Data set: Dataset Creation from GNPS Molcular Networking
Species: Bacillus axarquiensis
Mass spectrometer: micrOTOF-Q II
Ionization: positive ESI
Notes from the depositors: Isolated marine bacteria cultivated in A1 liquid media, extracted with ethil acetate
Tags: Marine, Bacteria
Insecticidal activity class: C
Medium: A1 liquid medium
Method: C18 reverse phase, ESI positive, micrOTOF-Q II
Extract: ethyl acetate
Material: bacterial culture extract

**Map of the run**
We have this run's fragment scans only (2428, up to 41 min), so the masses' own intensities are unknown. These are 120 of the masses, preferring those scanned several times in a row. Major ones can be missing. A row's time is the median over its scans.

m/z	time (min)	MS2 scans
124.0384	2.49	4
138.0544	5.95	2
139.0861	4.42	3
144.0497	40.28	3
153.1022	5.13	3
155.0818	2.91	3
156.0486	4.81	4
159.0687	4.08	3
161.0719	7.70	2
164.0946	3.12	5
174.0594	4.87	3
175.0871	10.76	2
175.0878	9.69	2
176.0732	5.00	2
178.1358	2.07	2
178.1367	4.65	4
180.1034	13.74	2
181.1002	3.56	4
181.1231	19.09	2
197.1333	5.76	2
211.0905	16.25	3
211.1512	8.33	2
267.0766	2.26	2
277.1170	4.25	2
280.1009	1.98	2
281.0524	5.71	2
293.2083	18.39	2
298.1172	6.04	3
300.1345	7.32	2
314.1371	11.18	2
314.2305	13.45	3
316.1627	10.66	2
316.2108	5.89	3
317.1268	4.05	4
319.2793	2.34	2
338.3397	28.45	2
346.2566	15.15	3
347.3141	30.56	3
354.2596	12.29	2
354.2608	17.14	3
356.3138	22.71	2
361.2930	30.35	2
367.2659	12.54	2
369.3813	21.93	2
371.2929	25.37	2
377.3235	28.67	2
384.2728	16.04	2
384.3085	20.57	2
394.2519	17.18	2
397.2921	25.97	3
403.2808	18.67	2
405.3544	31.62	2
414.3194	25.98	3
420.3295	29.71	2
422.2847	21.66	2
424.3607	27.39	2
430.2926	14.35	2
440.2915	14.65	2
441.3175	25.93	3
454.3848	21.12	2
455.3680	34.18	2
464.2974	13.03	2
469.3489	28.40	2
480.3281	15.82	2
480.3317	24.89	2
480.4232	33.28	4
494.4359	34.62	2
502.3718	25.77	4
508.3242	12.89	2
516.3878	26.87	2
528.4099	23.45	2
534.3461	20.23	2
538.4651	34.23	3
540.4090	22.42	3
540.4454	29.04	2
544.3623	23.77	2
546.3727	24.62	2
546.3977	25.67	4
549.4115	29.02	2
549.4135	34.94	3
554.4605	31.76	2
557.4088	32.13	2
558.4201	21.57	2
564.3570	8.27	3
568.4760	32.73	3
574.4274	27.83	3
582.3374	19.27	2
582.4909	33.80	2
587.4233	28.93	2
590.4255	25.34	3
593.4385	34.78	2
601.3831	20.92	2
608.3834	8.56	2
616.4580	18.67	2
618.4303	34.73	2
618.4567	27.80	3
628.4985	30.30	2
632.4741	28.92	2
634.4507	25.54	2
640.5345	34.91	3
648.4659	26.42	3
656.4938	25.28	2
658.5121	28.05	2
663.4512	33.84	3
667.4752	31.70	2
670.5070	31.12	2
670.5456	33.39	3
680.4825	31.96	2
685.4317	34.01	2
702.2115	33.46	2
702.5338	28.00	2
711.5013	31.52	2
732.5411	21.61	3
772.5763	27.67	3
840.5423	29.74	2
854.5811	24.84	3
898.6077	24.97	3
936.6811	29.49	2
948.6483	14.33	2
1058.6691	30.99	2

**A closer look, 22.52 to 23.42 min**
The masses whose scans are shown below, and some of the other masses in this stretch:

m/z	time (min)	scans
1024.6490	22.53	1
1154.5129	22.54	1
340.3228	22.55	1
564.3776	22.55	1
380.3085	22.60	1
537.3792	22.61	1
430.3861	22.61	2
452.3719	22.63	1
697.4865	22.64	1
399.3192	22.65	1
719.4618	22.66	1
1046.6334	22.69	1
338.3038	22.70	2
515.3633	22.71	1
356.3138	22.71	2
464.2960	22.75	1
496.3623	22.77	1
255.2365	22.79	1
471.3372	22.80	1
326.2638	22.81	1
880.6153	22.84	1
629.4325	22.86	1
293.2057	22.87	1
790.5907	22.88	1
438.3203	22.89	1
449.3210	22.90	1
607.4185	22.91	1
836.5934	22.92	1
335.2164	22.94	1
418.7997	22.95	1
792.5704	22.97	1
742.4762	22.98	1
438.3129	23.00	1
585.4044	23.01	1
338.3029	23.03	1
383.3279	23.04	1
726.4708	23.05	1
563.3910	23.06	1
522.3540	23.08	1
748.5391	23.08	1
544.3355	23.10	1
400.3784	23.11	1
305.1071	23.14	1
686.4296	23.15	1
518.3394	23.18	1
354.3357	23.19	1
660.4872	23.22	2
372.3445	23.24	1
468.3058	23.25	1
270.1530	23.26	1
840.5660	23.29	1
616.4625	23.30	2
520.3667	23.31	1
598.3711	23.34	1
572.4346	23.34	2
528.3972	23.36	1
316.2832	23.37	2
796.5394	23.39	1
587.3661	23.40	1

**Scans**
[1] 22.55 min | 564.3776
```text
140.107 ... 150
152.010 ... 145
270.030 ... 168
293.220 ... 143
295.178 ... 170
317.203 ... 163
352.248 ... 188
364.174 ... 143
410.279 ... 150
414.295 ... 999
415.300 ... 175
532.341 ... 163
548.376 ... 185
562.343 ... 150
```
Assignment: Formula candidates: C34H50N3O4+ 0.14.

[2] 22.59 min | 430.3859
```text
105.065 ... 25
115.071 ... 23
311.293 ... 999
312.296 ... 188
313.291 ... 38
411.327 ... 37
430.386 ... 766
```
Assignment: Formula candidates: C25H52NO4+ 0.08.

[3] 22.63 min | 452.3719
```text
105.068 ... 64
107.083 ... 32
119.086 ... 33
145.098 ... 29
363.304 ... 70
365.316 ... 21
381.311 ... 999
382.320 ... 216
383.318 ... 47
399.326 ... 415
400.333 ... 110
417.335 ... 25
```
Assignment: Composition C25H51NNaO4+; not identified further. Another ion of the same compound would help confirm this. Estimated probability 0.96.
Fragment ions:
  383.318: C23H43O4+

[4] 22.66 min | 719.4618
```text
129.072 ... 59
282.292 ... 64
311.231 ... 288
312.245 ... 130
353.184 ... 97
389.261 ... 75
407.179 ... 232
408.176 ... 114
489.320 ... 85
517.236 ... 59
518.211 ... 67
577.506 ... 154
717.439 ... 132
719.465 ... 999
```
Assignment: No annotation.

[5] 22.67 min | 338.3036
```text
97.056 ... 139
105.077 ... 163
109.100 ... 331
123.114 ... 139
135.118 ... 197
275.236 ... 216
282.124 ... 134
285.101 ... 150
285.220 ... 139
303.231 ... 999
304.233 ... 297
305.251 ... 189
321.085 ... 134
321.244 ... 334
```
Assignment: Best ion formula, uncertain: C21H40NO2+. Another ion of the same compound would help confirm this. Some main peaks are unassigned, so the spectrum may be mixed.

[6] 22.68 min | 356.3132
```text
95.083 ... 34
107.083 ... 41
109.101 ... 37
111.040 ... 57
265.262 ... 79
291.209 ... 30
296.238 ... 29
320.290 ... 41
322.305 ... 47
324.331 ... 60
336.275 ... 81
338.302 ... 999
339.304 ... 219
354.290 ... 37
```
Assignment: Likely formula C21H41NO3 ([M+H]+, ion C21H42NO3+). Estimated probability 0.81.
Fragment ions:
  107.083: C8H11+
  320.290: C21H38NO+ loss of 2 H2O
  338.302: C21H40NO2+ loss of H2O

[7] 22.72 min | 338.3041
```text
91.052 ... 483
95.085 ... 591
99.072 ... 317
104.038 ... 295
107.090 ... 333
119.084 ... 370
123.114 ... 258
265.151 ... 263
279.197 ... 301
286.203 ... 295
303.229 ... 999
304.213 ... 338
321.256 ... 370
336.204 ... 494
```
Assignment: Best ion formula, uncertain: C21H40NO2+. Another ion of the same compound would help confirm this. Some main peaks are unassigned, so the spectrum may be mixed.

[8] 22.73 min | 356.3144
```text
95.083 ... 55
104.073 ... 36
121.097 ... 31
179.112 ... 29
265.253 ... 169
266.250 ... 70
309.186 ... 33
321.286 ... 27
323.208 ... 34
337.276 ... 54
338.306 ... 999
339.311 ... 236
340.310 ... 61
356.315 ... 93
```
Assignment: Likely formula C21H41NO3 ([M+H]+, ion C21H42NO3+). Estimated probability 0.86.
Fragment ions:
  265.253: C18H33O+ loss of C3H9NO2
  266.250: C17H32NO+ loss of C4H10O2
  338.306: C21H40NO2+ loss of H2O
  356.315: precursor

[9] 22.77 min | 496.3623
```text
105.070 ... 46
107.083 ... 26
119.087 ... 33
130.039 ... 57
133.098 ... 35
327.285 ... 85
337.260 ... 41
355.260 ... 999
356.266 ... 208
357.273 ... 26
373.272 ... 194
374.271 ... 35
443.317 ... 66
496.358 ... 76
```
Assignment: Composition C28H50NO6+; not identified further. Some main peaks are unassigned, so the spectrum may be mixed.

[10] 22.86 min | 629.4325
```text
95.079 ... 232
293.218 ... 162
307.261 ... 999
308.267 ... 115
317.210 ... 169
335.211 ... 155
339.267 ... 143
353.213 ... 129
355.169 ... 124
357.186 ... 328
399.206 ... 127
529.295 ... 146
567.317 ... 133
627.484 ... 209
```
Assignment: No confident match or formula.

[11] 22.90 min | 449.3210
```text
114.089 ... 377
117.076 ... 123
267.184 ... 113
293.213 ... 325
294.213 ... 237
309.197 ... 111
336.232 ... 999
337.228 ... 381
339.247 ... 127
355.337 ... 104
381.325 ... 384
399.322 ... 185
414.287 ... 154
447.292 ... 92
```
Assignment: Neutral losses: H2O + NH3 to 414.287.

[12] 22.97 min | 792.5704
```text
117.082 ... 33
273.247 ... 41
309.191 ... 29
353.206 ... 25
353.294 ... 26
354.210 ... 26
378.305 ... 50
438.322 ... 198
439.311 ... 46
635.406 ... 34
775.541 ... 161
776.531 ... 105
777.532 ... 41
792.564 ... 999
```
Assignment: Neutral losses: NH3 to 775.541.

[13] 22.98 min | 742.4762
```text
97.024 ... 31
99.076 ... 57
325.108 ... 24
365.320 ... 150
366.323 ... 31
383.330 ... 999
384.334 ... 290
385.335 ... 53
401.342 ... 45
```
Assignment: Likely formula C39H64O12 ([M+NH4]+, ion C39H68NO12+). Estimated probability 0.84. Class: Steroids and steroid derivatives.
Fragment ions:
  365.320: C27H41+
  383.330: C27H43O+
  401.342: C27H45O2+
Structure candidates for C39H64O12 [M+NH4]+, most likely first:
  1-Hydroxyvitamin D3 cellobioside, C=C1C(=CC=C2CCCC3(C)C2CCC3C(C)CCCC(C)C)CC(OC2OC(CO)C(OC3OC(CO)C(O)C(O)C3O)C(O)C2O)CC1O, p=24%
  not listed, p=76%

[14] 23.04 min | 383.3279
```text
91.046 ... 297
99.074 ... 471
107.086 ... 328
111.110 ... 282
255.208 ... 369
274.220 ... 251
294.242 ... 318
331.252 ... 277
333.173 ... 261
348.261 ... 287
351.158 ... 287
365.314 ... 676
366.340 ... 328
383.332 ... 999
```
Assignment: Best ion formula, uncertain: C27H43O+. This scan alone may not settle the call. Some main peaks are unassigned, so the spectrum may be mixed.

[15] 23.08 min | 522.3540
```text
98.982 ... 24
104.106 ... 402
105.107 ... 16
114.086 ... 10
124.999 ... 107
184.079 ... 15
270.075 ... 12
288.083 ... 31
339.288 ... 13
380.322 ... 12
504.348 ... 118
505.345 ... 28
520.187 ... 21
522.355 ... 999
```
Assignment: Composition C26H53NO7P+; not identified further. Estimated probability 0.90. Class: Glycerophospholipids.
Fragment ions:
  104.106: C5H14NO+
  124.999: C2H6O4P+
  504.348: C26H51NO6P+ loss of H2O
  522.355: precursor

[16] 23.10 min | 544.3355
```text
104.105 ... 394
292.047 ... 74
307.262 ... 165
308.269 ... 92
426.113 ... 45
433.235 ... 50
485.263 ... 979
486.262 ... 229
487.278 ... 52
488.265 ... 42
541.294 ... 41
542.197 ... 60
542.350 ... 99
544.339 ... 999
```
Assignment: Likely the lipid LPC 18:1 (C26H52NO7P, [M+Na]+). Estimated probability 0.75.
Fragment ions:
  104.105: C5H14NO+
  485.263: C23H43NaO7P+ loss of C3H9N
  486.262: C22H42NNaO7P+ loss of C4H10
  487.278: C23H45NaO7P+ loss of C3H7N
  544.339: precursor

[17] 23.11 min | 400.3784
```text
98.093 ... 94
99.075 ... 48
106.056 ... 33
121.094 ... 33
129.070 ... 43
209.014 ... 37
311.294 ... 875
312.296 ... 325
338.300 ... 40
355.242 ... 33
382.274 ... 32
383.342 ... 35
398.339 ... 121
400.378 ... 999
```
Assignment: Likely formula C24H50NO3 ([M]+, ion C24H50NO3+). This scan alone may not settle the call. Estimated probability 0.80.
Fragment ions:
  311.294: C20H39O2+ loss of C4H11NO
  400.378: precursor
Structure candidates for C24H50NO3 [M]+, most likely first:
  2-hydroxyethyl-dimethyl-(2-octadecanoyloxyethyl)azanium, CCCCCCCCCCCCCCCCCC(=O)OCC[N+](C)(C)CCO, p=46%
  not listed, p=54%

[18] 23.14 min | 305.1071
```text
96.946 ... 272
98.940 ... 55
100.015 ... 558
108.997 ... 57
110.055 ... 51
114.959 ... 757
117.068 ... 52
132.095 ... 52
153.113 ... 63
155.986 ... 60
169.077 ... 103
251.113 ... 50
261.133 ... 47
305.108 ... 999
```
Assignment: Tentatively diazinon, CCOP(=S)(OCC)Oc1cc(C)nc(C(C)C)n1 (C12H21N2O3PS, [M+H]+). Estimated probability 0.61. Class: Carboxylic acids and derivatives.
Fragment ions:
  117.068: C9H9+
  155.986: C2H7NO3PS+ loss of C10H15N
  261.133: C11H22N2O3P+ loss of CS
  305.108: precursor
Structure candidates for C12H21N2O3PS [M+H]+, most likely first:
  diazinon, CCOP(=S)(OCC)Oc1cc(C)nc(C(C)C)n1, p=61%
  CCCc1cc(OP(=S)(OCC)OCC)nc(C)n1, p=3%
  not listed, p=36%

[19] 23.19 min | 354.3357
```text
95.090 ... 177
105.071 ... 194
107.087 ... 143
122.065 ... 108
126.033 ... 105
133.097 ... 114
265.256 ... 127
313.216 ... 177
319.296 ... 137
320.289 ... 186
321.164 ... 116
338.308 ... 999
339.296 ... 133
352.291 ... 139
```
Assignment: Best ion formula, uncertain: C22H44NO2+. Another ion of the same compound would help confirm this.

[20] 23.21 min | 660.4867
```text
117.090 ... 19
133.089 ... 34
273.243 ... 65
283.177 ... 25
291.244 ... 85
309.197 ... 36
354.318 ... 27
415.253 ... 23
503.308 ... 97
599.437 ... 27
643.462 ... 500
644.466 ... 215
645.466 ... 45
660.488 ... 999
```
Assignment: Tentatively CCCCCCCCCCOCCOCCOCCOCCOCCOCCOCCOCCOCCOCCOCCO or a related isomer (C32H66O12, [M+NH4]+). Estimated probability 0.53. Class: Organooxygen compounds. This scan alone may not settle the call.
Fragment ions:
  415.253: C18H39O10+
  503.308: C22H47O12+ loss of C10H23N
  599.437: C30H63O11+ loss of C2H7NO
  643.462: C32H67O12+ loss of NH3
  660.488: precursor

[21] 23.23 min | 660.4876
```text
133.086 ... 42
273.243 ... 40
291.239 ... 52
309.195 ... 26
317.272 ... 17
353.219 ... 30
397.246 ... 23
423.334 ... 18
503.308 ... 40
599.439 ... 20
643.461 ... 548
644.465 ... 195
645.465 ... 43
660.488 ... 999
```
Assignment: Tentatively CCCCCCCCCCOCCOCCOCCOCCOCCOCCOCCOCCOCCOCCOCCO or a related isomer (C32H66O12, [M+NH4]+). Estimated probability 0.56. Class: Organooxygen compounds.
Fragment ions:
  133.086: C6H13O3+
  273.243: C16H33O3+
  503.308: C22H47O12+ loss of C10H23N
  643.461: C32H67O12+ loss of NH3
  660.488: precursor

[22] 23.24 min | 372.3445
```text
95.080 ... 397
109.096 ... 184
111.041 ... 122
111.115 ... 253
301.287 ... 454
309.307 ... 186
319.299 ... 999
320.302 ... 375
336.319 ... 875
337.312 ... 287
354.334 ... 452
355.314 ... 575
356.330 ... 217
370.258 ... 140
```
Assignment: Composition C22H46NO3+; not identified further.

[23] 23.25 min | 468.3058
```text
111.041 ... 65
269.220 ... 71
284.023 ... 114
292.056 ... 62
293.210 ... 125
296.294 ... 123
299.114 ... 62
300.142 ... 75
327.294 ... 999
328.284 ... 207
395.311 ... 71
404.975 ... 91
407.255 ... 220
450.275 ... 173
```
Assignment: Composition C22H47NO7P+; not identified further. Some main peaks are unassigned, so the spectrum may be mixed.

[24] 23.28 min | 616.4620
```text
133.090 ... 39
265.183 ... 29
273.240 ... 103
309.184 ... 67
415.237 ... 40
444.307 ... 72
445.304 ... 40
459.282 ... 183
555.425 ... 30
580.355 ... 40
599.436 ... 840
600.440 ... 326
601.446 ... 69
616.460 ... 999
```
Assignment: Likely formula C30H62O11 ([M+NH4]+, ion C30H66NO11+). Estimated probability 0.92. Class: Organooxygen compounds. This scan alone may not settle the call.
Fragment ions:
  273.240: C16H33O3+
  309.184: C21H25O2+
  459.282: C20H43O11+ loss of C10H23N
  599.436: C30H63O11+ loss of NH3
  616.460: precursor
Structure candidates for C30H62O11 [M+NH4]+, most likely first:
  CCCCCCCCCCOCCOCCOCCOCCOCCOCCOCCOCCOCCOCCO, p=47%
  not listed, p=53%

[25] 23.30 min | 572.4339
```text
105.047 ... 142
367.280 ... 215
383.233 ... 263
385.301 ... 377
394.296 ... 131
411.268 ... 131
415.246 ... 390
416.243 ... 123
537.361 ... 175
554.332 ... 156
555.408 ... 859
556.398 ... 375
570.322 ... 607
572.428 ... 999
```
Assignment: Composition C28H62NO10+; not identified further. This scan alone may not settle the call.

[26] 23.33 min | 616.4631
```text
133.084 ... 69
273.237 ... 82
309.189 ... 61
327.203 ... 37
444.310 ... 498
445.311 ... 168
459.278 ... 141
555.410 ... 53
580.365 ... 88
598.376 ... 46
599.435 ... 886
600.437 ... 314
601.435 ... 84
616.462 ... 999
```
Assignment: Likely formula C30H62O11 ([M+NH4]+, ion C30H66NO11+). Estimated probability 0.90. Class: Organooxygen compounds. This scan alone may not settle the call.
Fragment ions:
  133.084: C6H13O3+
  309.189: C14H29O7+
  459.278: C20H43O11+ loss of C10H23N
  555.410: C28H59O10+ loss of C2H7NO
  599.435: C30H63O11+ loss of NH3
  616.462: precursor
Structure candidates for C30H62O11 [M+NH4]+, most likely first:
  CCCCCCCCCCOCCOCCOCCOCCOCCOCCOCCOCCOCCOCCO, p=43%
  not listed, p=57%

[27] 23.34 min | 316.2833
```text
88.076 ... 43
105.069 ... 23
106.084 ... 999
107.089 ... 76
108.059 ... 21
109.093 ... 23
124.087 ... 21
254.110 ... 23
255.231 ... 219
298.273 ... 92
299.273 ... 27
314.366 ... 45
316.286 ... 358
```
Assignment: Likely N,N-bis(2-hydroxyethyl)tetradecanamide, CCCCCCCCCCCCCC(=O)N(CCO)CCO or a close isomer (C18H37NO3, [M+H]+). Estimated probability 0.71. Class: Fatty Acyls.
Fragment ions:
  88.076: C4H10NO+
  106.084: C4H12NO2+
  255.231: C16H31O2+ loss of C2H7NO
  298.273: C18H36NO2+ loss of H2O
  316.286: precursor

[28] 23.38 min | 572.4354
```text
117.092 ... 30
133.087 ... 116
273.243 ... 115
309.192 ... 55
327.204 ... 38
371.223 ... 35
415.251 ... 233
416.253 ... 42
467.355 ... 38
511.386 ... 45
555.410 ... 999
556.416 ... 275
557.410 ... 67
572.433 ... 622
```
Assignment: Likely formula C28H58O10 ([M+NH4]+, ion C28H62NO10+). Estimated probability 0.85. Class: Organooxygen compounds.
Fragment ions:
  133.087: C6H13O3+
  273.243: C16H33O3+
  415.251: C18H39O10+ loss of C10H23N
  511.386: C26H55O9+ loss of C2H7NO
  555.410: C28H59O10+ loss of NH3
  572.433: precursor
Structure candidates for C28H58O10 [M+NH4]+, most likely first:
  CCCCCCCCCCOCCOCCOCCOCCOCCOCCOCCOCCOCCO, p=49%
  CC(C)CCCCCCCOCCOCCOCCOCCOCCOCCOCCOCCOCCO, p=4%
  not listed, p=47%

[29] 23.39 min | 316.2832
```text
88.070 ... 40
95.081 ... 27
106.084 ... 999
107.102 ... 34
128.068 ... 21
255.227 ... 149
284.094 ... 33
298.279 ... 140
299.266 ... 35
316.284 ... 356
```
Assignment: Likely formula C18H37NO3 ([M+H]+, ion C18H38NO3+). Estimated probability 0.91. Class: Fatty Acyls. This scan alone may not settle the call.
Fragment ions:
  106.084: C4H12NO2+
  316.284: precursor
Structure candidates for C18H37NO3 [M+H]+, most likely first:
  N,N-bis(2-hydroxyethyl)tetradecanamide, CCCCCCCCCCCCCC(=O)N(CCO)CCO, p=46%
  not listed, p=54%

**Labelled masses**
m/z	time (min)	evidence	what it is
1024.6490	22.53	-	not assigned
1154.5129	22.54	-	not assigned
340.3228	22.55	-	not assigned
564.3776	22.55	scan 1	not assigned
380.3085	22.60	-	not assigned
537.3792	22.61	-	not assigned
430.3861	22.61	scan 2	not assigned
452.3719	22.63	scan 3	probably C25H51NNaO4+
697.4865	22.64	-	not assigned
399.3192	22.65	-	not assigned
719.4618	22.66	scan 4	not assigned
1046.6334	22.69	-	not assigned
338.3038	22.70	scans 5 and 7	tentatively C21H40NO2+ (the spectrum may be mixed)
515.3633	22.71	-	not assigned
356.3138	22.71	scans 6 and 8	probably C21H41NO3 [M+H]+
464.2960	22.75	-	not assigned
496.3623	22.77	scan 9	probably C28H50NO6+ (the spectrum may be mixed)
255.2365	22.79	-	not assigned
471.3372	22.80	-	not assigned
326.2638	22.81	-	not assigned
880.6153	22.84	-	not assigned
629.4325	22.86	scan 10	not assigned
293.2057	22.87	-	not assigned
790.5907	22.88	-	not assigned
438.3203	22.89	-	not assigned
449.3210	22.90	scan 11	not assigned
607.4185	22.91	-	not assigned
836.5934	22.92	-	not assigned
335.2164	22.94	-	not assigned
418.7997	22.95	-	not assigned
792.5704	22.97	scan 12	not assigned
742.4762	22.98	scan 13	probably C39H64O12 [M+NH4]+
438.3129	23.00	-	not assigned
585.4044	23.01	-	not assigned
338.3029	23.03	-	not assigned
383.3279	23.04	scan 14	tentatively C27H43O+ (the spectrum may be mixed)
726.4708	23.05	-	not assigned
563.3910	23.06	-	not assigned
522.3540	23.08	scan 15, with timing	probably [M+H]+ of the molecule that gives 544.3355 (likely LPC 18:1)
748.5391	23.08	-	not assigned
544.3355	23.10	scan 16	likely LPC 18:1, C26H52NO7P [M+Na]+
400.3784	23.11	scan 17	probably C24H50NO3 [M]+
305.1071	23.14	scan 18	tentatively diazinon, C12H21N2O3PS [M+H]+
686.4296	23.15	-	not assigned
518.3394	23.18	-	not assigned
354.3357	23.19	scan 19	tentatively C22H44NO2+
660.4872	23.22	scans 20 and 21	tentatively CCCCCCCCCCOCCOCCOCCOCCOCCOCCOCCOCCOCCOCCOCCO or an isomer, C32H66O12 [M+NH4]+, usually a lab contaminant
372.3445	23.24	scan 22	probably C22H46NO3+
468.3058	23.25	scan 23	probably C22H47NO7P+ (the spectrum may be mixed)
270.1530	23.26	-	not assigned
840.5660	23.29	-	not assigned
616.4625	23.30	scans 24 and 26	probably C30H62O11 [M+NH4]+
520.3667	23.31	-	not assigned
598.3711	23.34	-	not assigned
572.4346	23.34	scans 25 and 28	probably C28H58O10 [M+NH4]+
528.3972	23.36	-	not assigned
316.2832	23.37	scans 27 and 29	likely N,N-bis(2-hydroxyethyl)tetradecanamide or an isomer, C18H37NO3 [M+H]+, usually a lab contaminant
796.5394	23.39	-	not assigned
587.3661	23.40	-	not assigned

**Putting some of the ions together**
- At 23.10 min, 2 masses probably come from one molecule, likely LPC 18:1 (C26H52NO7P): 544.3355 [M+Na]+ and 522.3540 [M+H]+.